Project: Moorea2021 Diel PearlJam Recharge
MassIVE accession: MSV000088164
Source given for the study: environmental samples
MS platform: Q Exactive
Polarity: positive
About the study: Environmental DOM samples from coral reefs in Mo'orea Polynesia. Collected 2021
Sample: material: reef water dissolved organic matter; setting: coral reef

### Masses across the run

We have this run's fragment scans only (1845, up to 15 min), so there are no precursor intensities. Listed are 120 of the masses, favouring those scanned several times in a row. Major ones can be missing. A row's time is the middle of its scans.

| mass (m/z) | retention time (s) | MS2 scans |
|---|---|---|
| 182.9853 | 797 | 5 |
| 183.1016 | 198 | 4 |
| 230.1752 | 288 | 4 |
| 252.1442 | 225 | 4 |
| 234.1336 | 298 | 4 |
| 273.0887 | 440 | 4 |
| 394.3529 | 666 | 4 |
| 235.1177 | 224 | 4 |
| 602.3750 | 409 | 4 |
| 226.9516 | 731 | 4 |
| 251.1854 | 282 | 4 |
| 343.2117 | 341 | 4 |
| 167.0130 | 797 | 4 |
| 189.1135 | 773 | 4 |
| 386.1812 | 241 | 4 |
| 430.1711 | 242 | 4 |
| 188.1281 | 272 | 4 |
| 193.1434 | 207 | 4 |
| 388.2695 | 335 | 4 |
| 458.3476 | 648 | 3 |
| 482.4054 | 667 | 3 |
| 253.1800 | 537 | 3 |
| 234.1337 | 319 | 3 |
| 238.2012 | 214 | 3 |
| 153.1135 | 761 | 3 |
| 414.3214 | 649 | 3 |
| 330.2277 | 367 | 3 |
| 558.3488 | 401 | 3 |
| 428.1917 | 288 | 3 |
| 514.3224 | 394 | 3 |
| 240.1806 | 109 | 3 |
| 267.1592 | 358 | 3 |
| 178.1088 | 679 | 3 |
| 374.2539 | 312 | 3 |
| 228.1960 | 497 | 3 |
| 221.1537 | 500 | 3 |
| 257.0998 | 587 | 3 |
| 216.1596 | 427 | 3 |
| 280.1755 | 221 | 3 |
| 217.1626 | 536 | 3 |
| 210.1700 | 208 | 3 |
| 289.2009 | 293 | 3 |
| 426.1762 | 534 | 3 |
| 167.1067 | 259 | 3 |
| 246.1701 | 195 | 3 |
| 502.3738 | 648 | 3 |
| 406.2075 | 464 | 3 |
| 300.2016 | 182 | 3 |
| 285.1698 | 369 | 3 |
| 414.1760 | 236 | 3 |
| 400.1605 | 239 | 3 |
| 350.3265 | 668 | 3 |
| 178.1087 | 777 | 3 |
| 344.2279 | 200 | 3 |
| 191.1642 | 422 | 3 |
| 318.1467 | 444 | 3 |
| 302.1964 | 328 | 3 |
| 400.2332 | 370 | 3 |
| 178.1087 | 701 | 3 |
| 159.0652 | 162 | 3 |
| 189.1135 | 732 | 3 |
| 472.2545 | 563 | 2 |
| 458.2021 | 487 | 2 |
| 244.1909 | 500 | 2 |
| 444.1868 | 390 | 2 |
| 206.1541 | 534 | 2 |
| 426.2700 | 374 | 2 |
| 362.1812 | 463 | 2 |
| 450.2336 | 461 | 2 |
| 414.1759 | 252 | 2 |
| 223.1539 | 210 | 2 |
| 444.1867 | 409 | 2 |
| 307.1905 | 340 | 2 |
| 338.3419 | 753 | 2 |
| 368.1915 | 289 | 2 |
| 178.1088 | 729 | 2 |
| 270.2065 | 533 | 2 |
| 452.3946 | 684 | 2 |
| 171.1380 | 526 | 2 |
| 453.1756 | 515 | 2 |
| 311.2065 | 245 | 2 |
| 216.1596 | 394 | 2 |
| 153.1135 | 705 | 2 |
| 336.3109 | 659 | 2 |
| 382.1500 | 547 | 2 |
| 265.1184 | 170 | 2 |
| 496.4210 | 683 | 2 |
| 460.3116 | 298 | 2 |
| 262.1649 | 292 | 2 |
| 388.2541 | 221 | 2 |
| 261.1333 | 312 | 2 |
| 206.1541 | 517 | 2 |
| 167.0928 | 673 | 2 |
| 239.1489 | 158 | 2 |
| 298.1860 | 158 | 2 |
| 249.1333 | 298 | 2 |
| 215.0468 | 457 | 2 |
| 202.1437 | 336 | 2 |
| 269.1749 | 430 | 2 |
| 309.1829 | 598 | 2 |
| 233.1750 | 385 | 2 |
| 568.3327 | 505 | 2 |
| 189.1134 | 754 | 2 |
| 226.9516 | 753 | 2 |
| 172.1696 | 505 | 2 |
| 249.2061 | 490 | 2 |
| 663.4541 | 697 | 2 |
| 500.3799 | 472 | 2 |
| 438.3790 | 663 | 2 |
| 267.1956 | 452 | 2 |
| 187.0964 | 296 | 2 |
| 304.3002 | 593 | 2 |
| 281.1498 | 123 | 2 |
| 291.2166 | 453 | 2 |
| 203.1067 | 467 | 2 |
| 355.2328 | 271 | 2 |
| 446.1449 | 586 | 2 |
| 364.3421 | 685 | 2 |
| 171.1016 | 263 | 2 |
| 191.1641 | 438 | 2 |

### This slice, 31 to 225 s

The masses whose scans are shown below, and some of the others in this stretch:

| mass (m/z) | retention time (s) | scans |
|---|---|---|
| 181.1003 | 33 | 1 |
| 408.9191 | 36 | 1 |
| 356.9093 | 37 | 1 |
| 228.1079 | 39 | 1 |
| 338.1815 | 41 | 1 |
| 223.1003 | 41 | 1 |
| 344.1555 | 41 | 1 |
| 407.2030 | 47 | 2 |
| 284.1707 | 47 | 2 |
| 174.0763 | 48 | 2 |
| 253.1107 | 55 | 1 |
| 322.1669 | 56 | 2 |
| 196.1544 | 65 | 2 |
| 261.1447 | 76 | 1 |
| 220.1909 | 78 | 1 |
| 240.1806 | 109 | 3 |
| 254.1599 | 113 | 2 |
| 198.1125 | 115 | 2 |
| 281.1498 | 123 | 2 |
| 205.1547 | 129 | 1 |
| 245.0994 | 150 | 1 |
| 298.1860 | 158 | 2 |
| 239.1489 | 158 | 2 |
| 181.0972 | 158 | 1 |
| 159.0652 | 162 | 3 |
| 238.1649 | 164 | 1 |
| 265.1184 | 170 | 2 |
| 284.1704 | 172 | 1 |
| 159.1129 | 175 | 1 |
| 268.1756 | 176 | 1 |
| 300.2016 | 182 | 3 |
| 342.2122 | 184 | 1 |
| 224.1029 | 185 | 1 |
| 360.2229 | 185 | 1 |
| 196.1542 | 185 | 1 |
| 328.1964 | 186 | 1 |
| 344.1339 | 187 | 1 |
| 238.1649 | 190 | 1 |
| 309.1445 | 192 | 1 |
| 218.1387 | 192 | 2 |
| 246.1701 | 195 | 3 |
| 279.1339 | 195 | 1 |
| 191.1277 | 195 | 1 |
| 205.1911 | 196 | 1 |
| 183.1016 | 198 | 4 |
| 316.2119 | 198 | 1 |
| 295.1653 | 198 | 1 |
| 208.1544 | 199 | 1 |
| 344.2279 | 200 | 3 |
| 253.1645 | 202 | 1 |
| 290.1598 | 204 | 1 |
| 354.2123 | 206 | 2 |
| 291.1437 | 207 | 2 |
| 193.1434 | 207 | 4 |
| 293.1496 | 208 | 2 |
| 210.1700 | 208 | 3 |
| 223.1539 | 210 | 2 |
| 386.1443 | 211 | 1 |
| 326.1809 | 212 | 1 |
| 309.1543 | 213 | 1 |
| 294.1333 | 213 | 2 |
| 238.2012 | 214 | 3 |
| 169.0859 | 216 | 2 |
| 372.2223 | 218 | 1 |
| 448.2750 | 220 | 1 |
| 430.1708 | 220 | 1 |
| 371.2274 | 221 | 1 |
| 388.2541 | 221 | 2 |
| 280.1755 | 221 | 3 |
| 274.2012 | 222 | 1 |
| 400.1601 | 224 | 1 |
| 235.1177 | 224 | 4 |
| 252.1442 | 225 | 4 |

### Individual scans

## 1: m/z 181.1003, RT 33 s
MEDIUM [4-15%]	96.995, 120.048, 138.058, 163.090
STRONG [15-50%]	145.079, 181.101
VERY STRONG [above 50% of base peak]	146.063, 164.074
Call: Ion C6H17N2O2S+, likely [M+H]+ of C6H16N2O2S; structure open.
Peak assignments: 120.048 = C4H10NOS+; 138.058 = C4H12NO2S+; 145.079 = C6H13N2S+; 146.063 = C6H12NOS+; 163.090 = C6H15N2OS+; 164.074 = C6H14NO2S+; 181.101 = C6H17N2O2S+ precursor

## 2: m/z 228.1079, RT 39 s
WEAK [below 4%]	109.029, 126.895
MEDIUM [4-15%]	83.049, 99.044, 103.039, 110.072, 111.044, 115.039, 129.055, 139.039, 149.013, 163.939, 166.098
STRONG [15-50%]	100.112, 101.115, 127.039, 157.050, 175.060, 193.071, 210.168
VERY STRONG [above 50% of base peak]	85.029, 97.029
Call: Ion formula C7H18NO7+; adduct and structure open.
Peak assignments: 83.049 = C5H7O+; 85.029 = C4H5O2+; 97.029 = C5H5O2+; 99.044 = C5H7O2+; 103.039 = C4H7O3+; 111.044 = C6H7O2+; 115.039 = C5H7O3+; 127.039 = C6H7O3+; 129.055 = C6H9O3+; 139.039 = C7H7O3+; 157.050 = C7H9O4+; 175.060 = C7H11O5+; 193.071 = C7H13O6+

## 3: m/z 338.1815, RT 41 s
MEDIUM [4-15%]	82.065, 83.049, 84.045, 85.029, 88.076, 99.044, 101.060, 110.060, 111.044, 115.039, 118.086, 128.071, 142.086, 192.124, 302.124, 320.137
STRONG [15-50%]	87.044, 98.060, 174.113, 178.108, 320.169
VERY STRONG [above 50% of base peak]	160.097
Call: Ion formula C14H28NO8+; adduct and structure open.
Peak assignments: 82.065 = C5H8N+; 83.049 = C5H7O+; 84.045 = C4H6NO+; 85.029 = C4H5O2+; 87.044 = C4H7O2+; 88.076 = C4H10NO+; 98.060 = C5H8NO+; 99.044 = C5H7O2+; 101.060 = C5H9O2+; 110.060 = C6H8NO+; 111.044 = C6H7O2+; 115.039 = C5H7O3+; 118.086 = C5H12NO2+; 128.071 = C6H10NO2+; 142.086 = C7H12NO2+; 160.097 = C7H14NO3+; 174.113 = C8H16NO3+; 178.108 = C7H16NO4+; 192.124 = C8H18NO4+

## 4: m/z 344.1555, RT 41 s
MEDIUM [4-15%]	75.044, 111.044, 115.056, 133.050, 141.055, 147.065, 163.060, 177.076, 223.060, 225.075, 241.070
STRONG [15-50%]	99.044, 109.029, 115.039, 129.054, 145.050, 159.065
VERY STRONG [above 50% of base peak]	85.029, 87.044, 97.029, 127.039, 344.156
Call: Ion C12H26NO10+, likely [M+NH4]+ of C12H22O10; structure open.
Peak assignments: 75.044 = C3H7O2+; 85.029 = C4H5O2+; 87.044 = C4H7O2+; 97.029 = C5H5O2+; 99.044 = C5H7O2+; 109.029 = C6H5O2+; 111.044 = C6H7O2+; 115.039 = C5H7O3+; 127.039 = C6H7O3+; 129.054 = C6H9O3+; 133.050 = C5H9O4+; 141.055 = C7H9O3+; 145.050 = C6H9O4+; 147.065 = C6H11O4+; 159.065 = C7H11O4+; 163.060 = C6H11O5+; 177.076 = C7H13O5+; 241.070 = C11H13O6+; 344.156 = C12H26NO10+ precursor

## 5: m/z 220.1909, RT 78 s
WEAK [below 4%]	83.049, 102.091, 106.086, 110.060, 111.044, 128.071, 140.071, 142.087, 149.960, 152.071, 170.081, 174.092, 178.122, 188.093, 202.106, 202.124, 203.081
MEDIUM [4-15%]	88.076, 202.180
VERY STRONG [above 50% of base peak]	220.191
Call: Ion formula C11H26NO3+; adduct and structure open.
Peak assignments: 83.049 = C5H7O+; 88.076 = C4H10NO+; 102.091 = C5H12NO+; 106.086 = C4H12NO2+; 202.180 = C11H24NO2+; 220.191 = C11H26NO3+ precursor

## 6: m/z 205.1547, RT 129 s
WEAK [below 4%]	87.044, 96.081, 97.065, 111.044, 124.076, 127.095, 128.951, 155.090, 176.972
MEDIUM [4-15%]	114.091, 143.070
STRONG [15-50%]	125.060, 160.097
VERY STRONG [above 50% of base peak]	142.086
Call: Ion formula C9H21N2O3+; adduct and structure open.
Peak assignments: 114.091 = C6H12NO+; 142.086 = C7H12NO2+; 160.097 = C7H14NO3+

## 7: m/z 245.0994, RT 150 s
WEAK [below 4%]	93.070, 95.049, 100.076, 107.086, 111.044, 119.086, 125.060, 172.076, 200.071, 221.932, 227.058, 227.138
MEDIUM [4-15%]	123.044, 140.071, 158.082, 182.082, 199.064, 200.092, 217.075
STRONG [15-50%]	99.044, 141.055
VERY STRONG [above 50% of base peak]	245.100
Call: Ion C9H18NaO6+, likely [M+Na]+ of C9H18O6; structure open. Another ion of the same compound would help confirm this.
Peak assignments: 93.070 = C7H9+; 95.049 = C6H7O+; 99.044 = C5H7O2+; 107.086 = C8H11+; 111.044 = C6H7O2+; 119.086 = C9H11+; 123.044 = C7H7O2+; 125.060 = C7H9O2+; 141.055 = C7H9O3+; 245.100 = C9H18NaO6+ precursor

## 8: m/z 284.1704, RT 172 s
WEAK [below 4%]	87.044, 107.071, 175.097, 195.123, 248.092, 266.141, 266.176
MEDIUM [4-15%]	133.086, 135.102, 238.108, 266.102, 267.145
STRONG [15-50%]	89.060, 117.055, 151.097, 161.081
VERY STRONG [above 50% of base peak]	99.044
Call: Ion C11H26NO7+, likely [M+NH4]+ of C11H22O7; structure open.
Chance of each structure for C11H22O7 [M+NH4]+: O=C(O)CCOCCOCCOCCOCCO (in silico): 9%; CC(O)C(=O)OCCOCCOCCOCCO (in silico): 3%; other: 88%
Peak assignments: 89.060 = C4H9O2+; 99.044 = C5H7O2+; 117.055 = C5H9O3+; 133.086 = C6H13O3+; 135.102 = C6H15O3+; 151.097 = C6H15O4+; 267.145 = C11H23O7+

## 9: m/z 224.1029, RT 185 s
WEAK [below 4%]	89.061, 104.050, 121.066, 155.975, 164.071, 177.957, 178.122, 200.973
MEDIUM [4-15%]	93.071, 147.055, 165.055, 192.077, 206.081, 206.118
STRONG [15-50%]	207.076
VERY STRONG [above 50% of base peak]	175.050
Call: Ion formula C10H14N3O3+; adduct and structure open.
Peak assignments: 147.055 = C8H7N2O+; 165.055 = C9H9O3+; 175.050 = C9H7N2O2+; 192.077 = C9H10N3O2+; 207.076 = C10H11N2O3+

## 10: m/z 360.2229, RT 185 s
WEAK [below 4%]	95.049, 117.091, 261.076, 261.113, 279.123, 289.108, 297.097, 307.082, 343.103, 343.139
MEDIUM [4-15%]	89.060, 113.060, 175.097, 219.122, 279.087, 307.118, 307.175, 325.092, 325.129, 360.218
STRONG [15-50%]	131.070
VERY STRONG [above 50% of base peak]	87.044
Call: Ion formula C14H34NO9+; adduct and structure open. Another ion of the same compound would help confirm this.
Peak assignments: 87.044 = C4H7O2+; 89.060 = C4H9O2+; 113.060 = C6H9O2+; 131.070 = C6H11O3+; 175.097 = C8H15O4+; 307.175 = C14H27O7+

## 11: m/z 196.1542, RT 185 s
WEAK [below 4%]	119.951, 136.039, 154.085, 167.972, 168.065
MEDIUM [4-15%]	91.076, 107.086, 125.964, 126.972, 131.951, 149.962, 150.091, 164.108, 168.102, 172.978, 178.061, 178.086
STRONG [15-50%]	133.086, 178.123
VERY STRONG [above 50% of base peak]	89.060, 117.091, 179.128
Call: Ion formula C8H22NO4+; adduct and structure open. Another ion of the same compound would help confirm this.
Peak assignments: 89.060 = C4H9O2+; 91.076 = C4H11O2+; 107.086 = C8H11+; 117.091 = C6H13O2+; 133.086 = C6H13O3+; 179.128 = C8H19O4+

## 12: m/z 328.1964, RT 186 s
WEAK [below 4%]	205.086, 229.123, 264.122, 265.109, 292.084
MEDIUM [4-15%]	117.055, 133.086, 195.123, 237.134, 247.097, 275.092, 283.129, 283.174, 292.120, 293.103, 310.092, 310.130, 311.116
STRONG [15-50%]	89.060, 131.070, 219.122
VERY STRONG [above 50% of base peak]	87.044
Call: Ion C13H30NO8+, likely [M+NH4]+ of C13H26O8; structure open.
Peak assignments: 87.044 = C4H7O2+; 89.060 = C4H9O2+; 117.055 = C5H9O3+; 131.070 = C6H11O3+; 133.086 = C6H13O3+; 195.123 = C8H19O5+; 219.122 = C10H19O5+; 237.134 = C10H21O6+

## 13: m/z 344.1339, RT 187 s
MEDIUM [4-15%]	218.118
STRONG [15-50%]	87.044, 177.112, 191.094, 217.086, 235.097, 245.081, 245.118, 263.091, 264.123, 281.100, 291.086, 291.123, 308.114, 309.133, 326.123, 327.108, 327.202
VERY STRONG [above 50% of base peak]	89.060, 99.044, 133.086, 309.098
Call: Ion formula C15H22NO8+; adduct and structure open.
Peak assignments: 87.044 = C4H7O2+; 89.060 = C4H9O2+; 99.044 = C5H7O2+; 133.086 = C6H13O3+; 177.112 = C8H17O4+; 191.094 = C11H13NO2+•; 217.086 = C13H13O3+; 218.118 = C13H16NO2+; 235.097 = C13H15O4+; 245.081 = C14H13O4+; 264.123 = C14H18NO4+; 291.086 = C15H15O6+; 308.114 = C15H18NO6+; 309.098 = C15H17O7+; 326.123 = C15H20NO7+; 327.108 = C15H19O8+

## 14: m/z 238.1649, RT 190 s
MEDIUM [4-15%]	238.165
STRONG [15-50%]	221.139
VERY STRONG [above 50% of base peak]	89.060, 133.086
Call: Ion formula C10H24NO5+; adduct and structure open. Likely class: Organooxygen compounds.
Peak assignments: 89.060 = C4H9O2+; 133.086 = C6H13O3+; 221.139 = C10H21O5+; 238.165 = C10H24NO5+ precursor

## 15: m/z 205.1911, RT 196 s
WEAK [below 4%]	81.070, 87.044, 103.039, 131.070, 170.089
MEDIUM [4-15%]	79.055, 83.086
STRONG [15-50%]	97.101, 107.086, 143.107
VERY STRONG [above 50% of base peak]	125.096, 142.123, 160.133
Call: Ion formula C10H25N2O2+; adduct and structure open.
Peak assignments: 79.055 = C6H7+; 83.086 = C6H11+; 97.101 = C7H13+; 107.086 = C8H11+; 142.123 = C8H16NO+; 160.133 = C8H18NO2+

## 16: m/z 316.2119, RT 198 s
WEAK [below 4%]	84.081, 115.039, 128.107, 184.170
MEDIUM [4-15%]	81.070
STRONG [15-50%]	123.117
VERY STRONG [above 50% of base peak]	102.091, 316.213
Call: Ion C16H30NO5+, likely [M+H]+ of C16H29NO5; structure open.
Chance of each structure for C16H29NO5 [M+H]+: COC(=O)CCC(=O)OCCN1C(C)(C)CC(O)CC1(C)C: 11%; CC1(C)CC(OC(=O)CCCC(=O)O)CC(C)(C)N1CCO (in silico): 3%; COC(=O)CCC(=O)OC1CC(C)(C)N(CCO)C(C)(C)C1 (in silico): 3%; other: 83%
Peak assignments: 81.070 = C6H9+; 102.091 = C5H12NO+; 123.117 = C9H15+; 316.213 = C16H30NO5+ precursor

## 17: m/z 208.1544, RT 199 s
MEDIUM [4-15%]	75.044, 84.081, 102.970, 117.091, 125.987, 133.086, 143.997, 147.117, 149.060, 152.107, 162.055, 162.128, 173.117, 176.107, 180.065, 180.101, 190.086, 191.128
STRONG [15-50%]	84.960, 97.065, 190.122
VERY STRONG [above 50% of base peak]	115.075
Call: Ion formula C9H22NO4+; adduct and structure open. Another ion of the same compound would help confirm this.
Peak assignments: 75.044 = C3H7O2+; 97.065 = C6H9O+; 115.075 = C6H11O2+; 117.091 = C6H13O2+; 133.086 = C6H13O3+; 173.117 = C9H17O3+; 191.128 = C9H19O4+

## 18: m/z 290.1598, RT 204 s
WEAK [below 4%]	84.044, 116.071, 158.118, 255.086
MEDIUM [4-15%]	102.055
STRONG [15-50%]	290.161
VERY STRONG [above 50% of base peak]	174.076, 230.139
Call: Tentative composition C13H24NO6+.
Peak assignments: 102.055 = C4H8NO2+; 174.076 = C7H12NO4+; 230.139 = C11H20NO4+; 290.161 = C13H24NO6+ precursor

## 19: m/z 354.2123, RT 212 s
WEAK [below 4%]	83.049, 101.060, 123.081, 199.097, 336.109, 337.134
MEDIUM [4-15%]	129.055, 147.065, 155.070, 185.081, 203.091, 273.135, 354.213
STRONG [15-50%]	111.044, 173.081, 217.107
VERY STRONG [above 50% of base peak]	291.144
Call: Ion C15H32NO8+, likely [M+NH4]+ of C15H28O8; structure open.
Peak assignments: 111.044 = C6H7O2+; 129.055 = C6H9O3+; 147.065 = C6H11O4+; 155.070 = C8H11O3+; 173.081 = C8H13O4+; 185.081 = C9H13O4+; 273.135 = C13H21O6+; 291.144 = C13H23O7+; 354.213 = C15H32NO8+ precursor

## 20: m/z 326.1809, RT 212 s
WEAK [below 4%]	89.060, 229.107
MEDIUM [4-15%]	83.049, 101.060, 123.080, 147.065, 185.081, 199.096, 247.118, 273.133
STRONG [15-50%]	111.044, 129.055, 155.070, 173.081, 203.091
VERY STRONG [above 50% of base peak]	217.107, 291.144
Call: Ion C13H28NO8+, likely [M+NH4]+ of C13H24O8; structure open.
Chance of each structure for C13H24O8 [M+NH4]+: O=C(CCCCC(=O)OCC(O)CO)OCCOCCO: 10%; other: 90%
Peak assignments: 83.049 = C5H7O+; 101.060 = C5H9O2+; 111.044 = C6H7O2+; 123.080 = C8H11O+; 129.055 = C6H9O3+; 147.065 = C6H11O4+; 155.070 = C8H11O3+; 173.081 = C8H13O4+; 199.096 = C10H15O4+; 217.107 = C10H17O5+; 247.118 = C11H19O6+; 273.133 = C13H21O6+; 291.144 = C13H23O7+

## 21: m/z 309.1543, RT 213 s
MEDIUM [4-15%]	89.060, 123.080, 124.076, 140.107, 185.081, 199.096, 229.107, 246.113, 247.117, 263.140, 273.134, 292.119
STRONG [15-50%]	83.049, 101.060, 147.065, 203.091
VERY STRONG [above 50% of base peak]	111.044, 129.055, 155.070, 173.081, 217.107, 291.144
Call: Comes out with scan 20, and together they fit one molecule, C13H24O8, as [M+NH4]+ there and [M+H]+ here. Tentatively O=C(CCCCC(=O)OCC(O)CO)OCCOCCO or a related isomer (C13H24O8, [M+H]+).
Chance of each structure for C13H24O8 [M+H]+: O=C(CCCCC(=O)OCC(O)CO)OCCOCCO: 27%; other: 73%
Peak assignments: 83.049 = C5H7O+; 89.060 = C4H9O2+; 101.060 = C5H9O2+; 111.044 = C6H7O2+; 123.080 = C8H11O+; 129.055 = C6H9O3+; 147.065 = C6H11O4+; 155.070 = C8H11O3+; 173.081 = C8H13O4+; 199.096 = C10H15O4+; 203.091 = C9H15O5+; 217.107 = C10H17O5+; 229.107 = C11H17O5+; 247.117 = C11H19O6+; 273.134 = C13H21O6+; 291.144 = C13H23O7+

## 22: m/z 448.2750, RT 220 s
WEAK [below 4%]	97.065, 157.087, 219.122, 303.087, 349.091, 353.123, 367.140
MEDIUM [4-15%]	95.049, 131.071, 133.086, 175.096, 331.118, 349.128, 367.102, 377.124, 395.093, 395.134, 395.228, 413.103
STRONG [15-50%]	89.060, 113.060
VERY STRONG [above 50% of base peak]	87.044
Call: Tentatively OCCOCCOCC(O)COCCOCCOCC(O)COCCOCCO or a related isomer (C18H38O11, [M+NH4]+).
Peak assignments: 87.044 = C4H7O2+; 89.060 = C4H9O2+; 95.049 = C6H7O+; 113.060 = C6H9O2+; 131.071 = C6H11O3+; 133.086 = C6H13O3+; 175.096 = C8H15O4+; 395.228 = C18H35O9+

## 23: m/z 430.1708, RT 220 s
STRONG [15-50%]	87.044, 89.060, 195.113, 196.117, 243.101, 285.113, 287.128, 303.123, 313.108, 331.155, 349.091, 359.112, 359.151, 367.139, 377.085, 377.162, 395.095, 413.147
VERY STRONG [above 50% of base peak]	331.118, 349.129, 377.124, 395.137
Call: Ion C19H28NO10+, likely [M+NH4]+ of C19H24O10; structure open.
Peak assignments: 87.044 = C4H7O2+; 89.060 = C4H9O2+; 285.113 = C17H17O4+; 287.128 = C17H19O4+; 303.123 = C17H19O5+; 313.108 = C18H17O5+; 331.118 = C18H19O6+; 349.091 = C17H17O8+; 349.129 = C18H21O7+; 359.112 = C19H19O7+; 367.139 = C18H23O8+; 377.124 = C19H21O8+

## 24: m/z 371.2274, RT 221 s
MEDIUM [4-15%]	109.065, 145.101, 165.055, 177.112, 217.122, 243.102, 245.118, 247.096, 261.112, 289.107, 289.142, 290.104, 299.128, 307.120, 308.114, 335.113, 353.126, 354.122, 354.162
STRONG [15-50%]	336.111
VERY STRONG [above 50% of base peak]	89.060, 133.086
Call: Tentatively Octaethylene glycol, OCCOCCOCCOCCOCCOCCOCCOCCO (C16H34O9, [M+H]+).
Chance of each structure for C16H34O9 [M+H]+: Octaethylene glycol, OCCOCCOCCOCCOCCOCCOCCOCCO: 63%; other: 37%
Peak assignments: 89.060 = C4H9O2+; 109.065 = C7H9O+; 133.086 = C6H13O3+; 145.101 = C11H13+; 165.055 = C9H9O3+; 177.112 = C8H17O4+

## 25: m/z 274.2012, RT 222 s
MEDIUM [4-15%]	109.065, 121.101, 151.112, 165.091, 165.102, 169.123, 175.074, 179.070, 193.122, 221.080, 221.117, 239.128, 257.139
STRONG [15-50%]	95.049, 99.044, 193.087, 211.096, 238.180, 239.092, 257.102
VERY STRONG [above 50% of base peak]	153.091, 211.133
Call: Ion formula C14H28NO4+; adduct and structure open. This scan alone may not settle the call.

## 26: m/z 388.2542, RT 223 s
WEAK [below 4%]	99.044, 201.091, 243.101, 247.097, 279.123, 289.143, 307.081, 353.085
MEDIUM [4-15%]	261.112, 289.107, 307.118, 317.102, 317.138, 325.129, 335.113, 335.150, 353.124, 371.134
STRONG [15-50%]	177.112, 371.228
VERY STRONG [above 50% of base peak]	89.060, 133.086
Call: Comes out with scan 24, and together they fit one molecule, C16H34O9, as [M+H]+ there and [M+NH4]+ here. Tentatively Octaethylene glycol, OCCOCCOCCOCCOCCOCCOCCOCCO (C16H34O9, [M+NH4]+). Likely class: Organooxygen compounds.
Chance of each structure for C16H34O9 [M+NH4]+: Octaethylene glycol, OCCOCCOCCOCCOCCOCCOCCOCCO: 61%; other: 39%
Peak assignments: 89.060 = C4H9O2+; 133.086 = C6H13O3+; 177.112 = C8H17O4+; 371.228 = C16H35O9+

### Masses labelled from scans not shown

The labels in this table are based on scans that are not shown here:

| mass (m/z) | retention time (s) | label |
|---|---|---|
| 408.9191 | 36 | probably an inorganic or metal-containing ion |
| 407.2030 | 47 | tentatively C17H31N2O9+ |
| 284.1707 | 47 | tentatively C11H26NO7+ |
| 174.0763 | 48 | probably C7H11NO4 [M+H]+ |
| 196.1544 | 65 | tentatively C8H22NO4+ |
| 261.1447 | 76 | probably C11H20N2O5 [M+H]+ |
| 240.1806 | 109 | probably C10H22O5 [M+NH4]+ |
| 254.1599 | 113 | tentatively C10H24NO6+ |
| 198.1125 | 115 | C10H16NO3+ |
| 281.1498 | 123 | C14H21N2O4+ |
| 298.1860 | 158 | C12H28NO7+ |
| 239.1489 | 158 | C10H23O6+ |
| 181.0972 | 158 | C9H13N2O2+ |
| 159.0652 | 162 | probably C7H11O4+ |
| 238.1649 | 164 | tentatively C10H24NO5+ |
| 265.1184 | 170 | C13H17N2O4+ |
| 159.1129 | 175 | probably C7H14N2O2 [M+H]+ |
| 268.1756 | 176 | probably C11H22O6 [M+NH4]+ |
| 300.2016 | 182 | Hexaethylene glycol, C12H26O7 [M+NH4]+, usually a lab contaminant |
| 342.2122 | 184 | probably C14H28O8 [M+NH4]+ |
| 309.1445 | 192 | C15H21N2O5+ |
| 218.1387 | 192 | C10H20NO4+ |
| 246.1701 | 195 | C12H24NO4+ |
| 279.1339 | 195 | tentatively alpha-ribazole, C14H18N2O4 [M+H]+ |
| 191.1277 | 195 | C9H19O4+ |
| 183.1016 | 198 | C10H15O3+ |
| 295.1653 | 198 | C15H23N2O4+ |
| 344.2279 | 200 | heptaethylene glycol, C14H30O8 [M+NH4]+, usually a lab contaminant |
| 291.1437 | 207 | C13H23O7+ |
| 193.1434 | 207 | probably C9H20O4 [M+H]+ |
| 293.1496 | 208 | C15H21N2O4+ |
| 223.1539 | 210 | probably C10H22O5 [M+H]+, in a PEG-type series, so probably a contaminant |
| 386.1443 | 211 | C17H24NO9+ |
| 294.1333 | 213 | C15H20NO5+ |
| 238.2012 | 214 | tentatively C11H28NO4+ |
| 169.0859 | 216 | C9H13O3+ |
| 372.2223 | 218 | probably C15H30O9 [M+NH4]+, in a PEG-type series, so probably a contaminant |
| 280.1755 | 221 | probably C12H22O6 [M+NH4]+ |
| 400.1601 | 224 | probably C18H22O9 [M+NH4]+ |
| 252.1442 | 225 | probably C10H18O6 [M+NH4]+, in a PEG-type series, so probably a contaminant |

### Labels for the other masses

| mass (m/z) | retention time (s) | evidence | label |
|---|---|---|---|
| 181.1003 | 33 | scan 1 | probably C6H16N2O2S [M+H]+ |
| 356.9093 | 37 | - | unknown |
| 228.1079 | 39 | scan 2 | C7H18NO7+ |
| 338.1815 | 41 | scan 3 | C14H28NO8+ |
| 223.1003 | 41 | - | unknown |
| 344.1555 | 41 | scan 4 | probably C12H22O10 [M+NH4]+ |
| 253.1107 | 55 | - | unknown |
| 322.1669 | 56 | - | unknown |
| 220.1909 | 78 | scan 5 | C11H26NO3+ |
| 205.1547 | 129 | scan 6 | C9H21N2O3+ |
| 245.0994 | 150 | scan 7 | probably C9H18O6 [M+Na]+ |
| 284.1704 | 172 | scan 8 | probably C11H22O7 [M+NH4]+, in a PEG-type series, so probably a contaminant |
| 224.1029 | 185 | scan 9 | C10H14N3O3+ |
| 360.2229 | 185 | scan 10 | probably C14H34NO9+ |
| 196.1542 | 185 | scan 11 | probably C8H22NO4+ |
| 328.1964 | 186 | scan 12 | probably C13H26O8 [M+NH4]+, in a PEG-type series, so probably a contaminant |
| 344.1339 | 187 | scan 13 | C15H22NO8+ |
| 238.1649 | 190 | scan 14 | C10H24NO5+ |
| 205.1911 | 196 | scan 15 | C10H25N2O2+ |
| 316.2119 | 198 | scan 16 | probably C16H29NO5 [M+H]+ |
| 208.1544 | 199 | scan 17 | probably C9H22NO4+ |
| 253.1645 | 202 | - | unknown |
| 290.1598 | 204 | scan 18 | tentatively C13H24NO6+ |
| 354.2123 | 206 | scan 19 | probably C15H28O8 [M+NH4]+ |
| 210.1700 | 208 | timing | probably [M+NH4]+ of the molecule that gives 193.1434 (C9H20O4) |
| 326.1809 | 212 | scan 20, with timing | probably [M+NH4]+ of the molecule that gives 309.1543 (tentatively O=C(CCCCC(=O)OCC(O)CO)OCCOCCO or an isomer), usually a lab contaminant |
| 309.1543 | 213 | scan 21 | tentatively O=C(CCCCC(=O)OCC(O)CO)OCCOCCO or an isomer, C13H24O8 [M+H]+, usually a lab contaminant |
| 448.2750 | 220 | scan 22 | tentatively OCCOCCOCC(O)COCCOCCOCC(O)COCCOCCO or an isomer, C18H38O11 [M+NH4]+, usually a lab contaminant |
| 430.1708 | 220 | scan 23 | probably C19H24O10 [M+NH4]+ |
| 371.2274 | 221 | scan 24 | tentatively Octaethylene glycol, C16H34O9 [M+H]+, usually a lab contaminant |
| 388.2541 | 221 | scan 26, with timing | probably [M+NH4]+ of the molecule that gives 371.2274 (tentatively Octaethylene glycol), usually a lab contaminant |
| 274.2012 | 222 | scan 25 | probably C14H28NO4+ |
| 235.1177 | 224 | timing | probably [M+H]+ of the molecule that gives 252.1442 (C10H18O6), in a PEG-type series, so probably a contaminant |

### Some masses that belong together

- At 207 s, 2 masses probably come from one molecule, C9H20O4: 193.1434 [M+H]+ and 210.1700 [M+NH4]+.
- At 213 s, 2 masses probably come from one molecule, tentatively O=C(CCCCC(=O)OCC(O)CO)OCCOCCO or an isomer (C13H24O8), usually a lab contaminant: 309.1543 [M+H]+ and 326.1809 [M+NH4]+.
- At 221 s, 2 masses probably come from one molecule, tentatively Octaethylene glycol (C16H34O9), usually a lab contaminant: 371.2274 [M+H]+ and 388.2541 [M+NH4]+.
- At 225 s, 2 masses probably come from one molecule, C10H18O6, in a PEG-type series, so probably a contaminant: 252.1442 [M+NH4]+ and 235.1177 [M+H]+.